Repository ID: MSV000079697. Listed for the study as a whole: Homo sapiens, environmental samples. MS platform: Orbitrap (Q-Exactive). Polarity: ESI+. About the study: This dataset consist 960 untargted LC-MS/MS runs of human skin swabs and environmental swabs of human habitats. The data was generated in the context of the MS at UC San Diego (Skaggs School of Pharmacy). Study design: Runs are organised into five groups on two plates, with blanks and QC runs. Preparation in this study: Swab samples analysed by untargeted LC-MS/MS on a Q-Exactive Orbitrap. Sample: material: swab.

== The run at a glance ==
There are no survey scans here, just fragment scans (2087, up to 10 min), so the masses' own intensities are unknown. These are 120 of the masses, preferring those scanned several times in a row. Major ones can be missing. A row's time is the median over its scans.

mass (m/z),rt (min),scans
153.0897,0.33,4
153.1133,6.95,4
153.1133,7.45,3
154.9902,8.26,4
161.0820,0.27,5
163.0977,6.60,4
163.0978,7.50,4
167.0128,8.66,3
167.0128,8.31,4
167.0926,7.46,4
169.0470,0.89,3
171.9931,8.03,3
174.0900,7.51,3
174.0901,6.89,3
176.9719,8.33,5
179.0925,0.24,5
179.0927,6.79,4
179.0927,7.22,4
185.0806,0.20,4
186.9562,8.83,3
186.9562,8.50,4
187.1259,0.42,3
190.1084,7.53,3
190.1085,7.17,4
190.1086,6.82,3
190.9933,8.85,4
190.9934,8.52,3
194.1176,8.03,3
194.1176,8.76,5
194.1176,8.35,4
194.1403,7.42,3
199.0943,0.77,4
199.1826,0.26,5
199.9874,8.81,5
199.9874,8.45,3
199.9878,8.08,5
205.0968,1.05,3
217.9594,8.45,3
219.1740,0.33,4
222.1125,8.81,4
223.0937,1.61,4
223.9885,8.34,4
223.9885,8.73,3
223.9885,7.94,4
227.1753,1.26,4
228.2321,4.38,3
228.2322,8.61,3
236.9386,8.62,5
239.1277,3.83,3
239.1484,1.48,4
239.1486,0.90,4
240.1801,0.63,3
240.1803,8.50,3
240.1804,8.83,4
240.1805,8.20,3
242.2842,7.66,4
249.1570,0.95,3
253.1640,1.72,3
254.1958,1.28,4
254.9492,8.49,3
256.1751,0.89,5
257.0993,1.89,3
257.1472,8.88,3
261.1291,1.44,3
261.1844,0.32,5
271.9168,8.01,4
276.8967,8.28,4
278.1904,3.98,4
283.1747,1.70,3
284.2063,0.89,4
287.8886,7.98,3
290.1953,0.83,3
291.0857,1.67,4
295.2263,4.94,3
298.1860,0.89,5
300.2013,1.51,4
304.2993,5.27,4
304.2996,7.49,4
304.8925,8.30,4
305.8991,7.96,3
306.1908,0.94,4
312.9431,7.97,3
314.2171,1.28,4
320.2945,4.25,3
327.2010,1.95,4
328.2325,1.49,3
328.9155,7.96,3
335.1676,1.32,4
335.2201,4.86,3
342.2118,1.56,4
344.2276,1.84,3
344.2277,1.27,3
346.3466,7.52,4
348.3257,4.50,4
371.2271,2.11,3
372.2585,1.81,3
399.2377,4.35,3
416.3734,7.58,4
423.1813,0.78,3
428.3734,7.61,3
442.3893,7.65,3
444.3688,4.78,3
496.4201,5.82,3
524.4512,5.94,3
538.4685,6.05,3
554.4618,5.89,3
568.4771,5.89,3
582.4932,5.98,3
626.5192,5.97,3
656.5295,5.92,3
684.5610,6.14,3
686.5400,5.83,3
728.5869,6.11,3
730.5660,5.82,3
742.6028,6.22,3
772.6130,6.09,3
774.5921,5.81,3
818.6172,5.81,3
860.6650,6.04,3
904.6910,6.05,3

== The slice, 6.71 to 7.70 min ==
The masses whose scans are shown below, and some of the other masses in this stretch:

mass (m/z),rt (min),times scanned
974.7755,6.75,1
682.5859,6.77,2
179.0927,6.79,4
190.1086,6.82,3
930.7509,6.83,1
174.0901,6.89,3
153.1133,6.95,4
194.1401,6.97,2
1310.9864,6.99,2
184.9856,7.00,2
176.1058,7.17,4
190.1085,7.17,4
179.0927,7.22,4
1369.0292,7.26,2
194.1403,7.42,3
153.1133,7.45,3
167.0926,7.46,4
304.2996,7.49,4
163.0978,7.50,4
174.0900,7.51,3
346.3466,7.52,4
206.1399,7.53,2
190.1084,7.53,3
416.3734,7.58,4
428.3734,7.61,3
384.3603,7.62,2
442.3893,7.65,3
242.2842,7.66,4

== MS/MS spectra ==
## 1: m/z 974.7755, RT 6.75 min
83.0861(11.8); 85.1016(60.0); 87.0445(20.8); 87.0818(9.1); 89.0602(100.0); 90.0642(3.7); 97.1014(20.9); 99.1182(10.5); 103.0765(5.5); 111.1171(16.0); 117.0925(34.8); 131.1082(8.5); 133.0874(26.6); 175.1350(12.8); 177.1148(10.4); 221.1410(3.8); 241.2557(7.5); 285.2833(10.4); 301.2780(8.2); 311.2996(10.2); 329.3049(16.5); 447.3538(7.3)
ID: Low-mass fragments fit 111.1171 C8H15+, 97.1014 C7H13+, 89.0602 C4H9O2+, 87.0445 C4H7O2+, 85.1016 C6H13+, 83.0861 C6H11+.

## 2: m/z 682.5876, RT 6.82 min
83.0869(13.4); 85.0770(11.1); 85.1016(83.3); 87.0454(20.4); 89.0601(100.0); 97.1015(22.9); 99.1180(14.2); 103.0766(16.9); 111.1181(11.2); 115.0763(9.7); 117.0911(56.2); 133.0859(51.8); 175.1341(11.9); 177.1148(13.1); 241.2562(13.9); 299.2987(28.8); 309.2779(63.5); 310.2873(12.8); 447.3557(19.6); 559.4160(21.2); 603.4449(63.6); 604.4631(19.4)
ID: Low-mass fragments fit 117.0911 C6H13O2+, 97.1015 C7H13+, 89.0601 C4H9O2+, 85.1016 C6H13+.

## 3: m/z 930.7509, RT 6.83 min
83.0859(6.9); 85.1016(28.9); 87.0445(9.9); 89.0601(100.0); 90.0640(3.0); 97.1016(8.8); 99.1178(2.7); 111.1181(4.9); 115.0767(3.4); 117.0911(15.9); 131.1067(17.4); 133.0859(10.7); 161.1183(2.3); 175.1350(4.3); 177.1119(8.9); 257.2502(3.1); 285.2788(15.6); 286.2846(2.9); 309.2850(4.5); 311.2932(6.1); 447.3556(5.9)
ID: Low-mass fragments fit 131.1067 C7H15O2+, 117.0911 C6H13O2+, 97.1016 C7H13+, 89.0601 C4H9O2+, 87.0445 C4H7O2+, 85.1016 C6H13+, 83.0859 C6H11+.

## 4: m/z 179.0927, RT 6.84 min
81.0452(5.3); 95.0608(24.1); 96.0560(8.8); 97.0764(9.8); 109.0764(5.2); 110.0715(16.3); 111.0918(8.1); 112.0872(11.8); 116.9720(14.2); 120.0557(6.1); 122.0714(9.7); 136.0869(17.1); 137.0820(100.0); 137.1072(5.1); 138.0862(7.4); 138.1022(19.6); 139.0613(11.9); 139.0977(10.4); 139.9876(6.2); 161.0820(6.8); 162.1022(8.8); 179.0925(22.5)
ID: Likely formula C8H10N4O ([M+H]+, ion C8H11N4O+).
Peak assignments: 179.0925 C8H11N4O+ precursor; 161.0820 C8H9N4+ (H2O lost); 139.0613 C5H7N4O+ (C3H4 lost); 137.0820 C6H9N4+ (C2H2O lost); 136.0869 C7H10N3+ (HNCO lost); 122.0714 C6H8N3+ (C2H3NO lost); 120.0557 C6H6N3+ (C2H5NO lost); 112.0872 C5H10N3+ (C3HNO lost); 111.0918 C6H11N2+ (C2N2O lost); 110.0715 C5H8N3+ (C3H3NO lost); 109.0764 C6H9N2+ (C2H2N2O lost); 97.0764 C5H9N2+ (C3H2N2O lost); 96.0560 C4H6N3+ (C4H5NO lost); 95.0608 C5H7N2+ (C3H4N2O lost); 81.0452 C4H5N2+ (C4H6N2O lost)

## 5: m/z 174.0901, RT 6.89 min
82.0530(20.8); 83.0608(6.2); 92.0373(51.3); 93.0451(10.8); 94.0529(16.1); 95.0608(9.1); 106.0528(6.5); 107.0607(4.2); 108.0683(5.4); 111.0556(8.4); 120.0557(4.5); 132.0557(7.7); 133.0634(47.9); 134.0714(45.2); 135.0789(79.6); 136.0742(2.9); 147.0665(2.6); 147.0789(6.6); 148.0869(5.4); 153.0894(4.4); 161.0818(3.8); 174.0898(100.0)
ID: Low-mass fragments fit 134.0714 C7H8N3+, 132.0557 C7H6N3+, 120.0557 C6H6N3+, 107.0607 C6H7N2+.

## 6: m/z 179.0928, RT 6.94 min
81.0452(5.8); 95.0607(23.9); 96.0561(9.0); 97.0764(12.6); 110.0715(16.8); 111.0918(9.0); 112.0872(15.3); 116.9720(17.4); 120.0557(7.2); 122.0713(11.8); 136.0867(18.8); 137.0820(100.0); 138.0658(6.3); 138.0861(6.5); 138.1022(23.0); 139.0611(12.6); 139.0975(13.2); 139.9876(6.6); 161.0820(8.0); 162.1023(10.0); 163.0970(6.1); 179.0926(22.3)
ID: Likely formula C8H10N4O ([M+H]+, ion C8H11N4O+).
Peak assignments: 179.0926 C8H11N4O+ precursor; 161.0820 C8H9N4+ (H2O lost); 139.0611 C5H7N4O+ (C3H4 lost); 138.0658 C6H8N3O+ (C2H3N lost); 137.0820 C6H9N4+ (C2H2O lost); 136.0867 C7H10N3+ (HNCO lost); 122.0713 C6H8N3+ (C2H3NO lost); 120.0557 C6H6N3+ (C2H5NO lost); 112.0872 C5H10N3+ (C3HNO lost); 111.0918 C6H11N2+ (C2N2O lost); 110.0715 C5H8N3+ (C3H3NO lost); 97.0764 C5H9N2+ (C3H2N2O lost); 96.0561 C4H6N3+ (C4H5NO lost); 95.0607 C5H7N2+ (C3H4N2O lost); 81.0452 C4H5N2+ (C4H6N2O lost)

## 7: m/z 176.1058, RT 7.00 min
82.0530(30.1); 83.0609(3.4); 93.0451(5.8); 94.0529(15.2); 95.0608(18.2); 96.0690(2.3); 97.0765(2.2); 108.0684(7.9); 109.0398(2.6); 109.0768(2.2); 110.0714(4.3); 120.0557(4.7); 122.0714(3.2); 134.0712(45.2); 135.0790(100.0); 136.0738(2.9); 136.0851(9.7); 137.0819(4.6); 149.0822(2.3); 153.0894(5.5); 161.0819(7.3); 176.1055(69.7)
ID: Low-mass fragments fit 134.0712 C7H8N3+.

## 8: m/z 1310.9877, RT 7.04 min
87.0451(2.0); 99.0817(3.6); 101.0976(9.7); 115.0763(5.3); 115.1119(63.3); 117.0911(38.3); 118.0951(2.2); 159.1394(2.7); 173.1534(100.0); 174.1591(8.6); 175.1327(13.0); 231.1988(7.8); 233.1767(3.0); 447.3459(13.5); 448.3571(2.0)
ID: Low-mass fragments fit 117.0911 C6H13O2+, 115.1119 C7H15O+.

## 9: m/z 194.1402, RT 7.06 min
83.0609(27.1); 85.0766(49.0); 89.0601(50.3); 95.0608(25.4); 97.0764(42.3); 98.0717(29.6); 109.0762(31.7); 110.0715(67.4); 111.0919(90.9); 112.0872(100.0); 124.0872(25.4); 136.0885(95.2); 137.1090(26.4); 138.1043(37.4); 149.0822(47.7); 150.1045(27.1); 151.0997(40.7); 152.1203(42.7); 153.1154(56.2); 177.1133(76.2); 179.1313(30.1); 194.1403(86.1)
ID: Composition C9H16N5+; not identified further.

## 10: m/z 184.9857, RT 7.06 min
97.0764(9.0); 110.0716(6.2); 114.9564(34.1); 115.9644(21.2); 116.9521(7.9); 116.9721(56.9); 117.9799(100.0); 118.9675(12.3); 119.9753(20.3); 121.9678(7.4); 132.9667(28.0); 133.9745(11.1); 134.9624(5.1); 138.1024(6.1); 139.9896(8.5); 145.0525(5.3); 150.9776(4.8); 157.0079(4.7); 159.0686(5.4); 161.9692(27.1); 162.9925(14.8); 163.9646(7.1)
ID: Likely inorganic or metal-containing ion.

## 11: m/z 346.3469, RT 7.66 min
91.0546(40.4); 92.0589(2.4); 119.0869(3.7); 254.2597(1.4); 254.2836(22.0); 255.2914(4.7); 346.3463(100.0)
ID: Composition C24H44N+; not identified further. Likely class: Benzene and substituted derivatives.
Peak assignments: 346.3463 C24H44N+ precursor; 91.0546 C7H7+
Structure candidates, most likely first: 39% benzyl-dimethyl-pentadecylazanium, CCCCCCCCCCCCCCC[N+](C)(C)Cc1ccccc1 as [M]+; 10% N-benzylheptadecan-1-amine, CCCCCCCCCCCCCCCCCNCc1ccccc1 as [M+H]+; 3% N-benzyl-N-methylhexadecan-1-amine, CCCCCCCCCCCCCCCCN(C)Cc1ccccc1 as [M+H]+; 48% something else

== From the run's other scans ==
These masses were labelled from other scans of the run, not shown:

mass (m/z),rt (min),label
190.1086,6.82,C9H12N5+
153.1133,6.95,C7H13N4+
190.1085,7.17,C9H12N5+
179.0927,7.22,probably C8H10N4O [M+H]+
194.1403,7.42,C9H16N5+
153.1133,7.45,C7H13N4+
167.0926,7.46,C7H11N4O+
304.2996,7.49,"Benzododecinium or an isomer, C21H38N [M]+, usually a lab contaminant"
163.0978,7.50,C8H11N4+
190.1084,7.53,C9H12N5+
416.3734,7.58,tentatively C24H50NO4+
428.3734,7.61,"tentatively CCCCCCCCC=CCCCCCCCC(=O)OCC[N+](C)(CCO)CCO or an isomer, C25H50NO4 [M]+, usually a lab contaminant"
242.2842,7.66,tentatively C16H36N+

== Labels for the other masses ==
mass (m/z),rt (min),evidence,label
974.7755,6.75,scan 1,unassigned
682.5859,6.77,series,"likely a PEG-type polymer or detergent, in a series with steps of C2H4O"
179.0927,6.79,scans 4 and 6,probably C8H10N4O [M+H]+
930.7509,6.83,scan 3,unassigned
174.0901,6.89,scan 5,unassigned
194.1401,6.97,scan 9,probably C9H16N5+
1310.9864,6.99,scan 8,unassigned
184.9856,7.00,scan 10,probably an inorganic or metal-containing ion
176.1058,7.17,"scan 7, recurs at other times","unassigned (perhaps background, or a peak's tail)"
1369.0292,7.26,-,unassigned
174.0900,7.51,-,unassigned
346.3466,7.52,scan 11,C24H44N+
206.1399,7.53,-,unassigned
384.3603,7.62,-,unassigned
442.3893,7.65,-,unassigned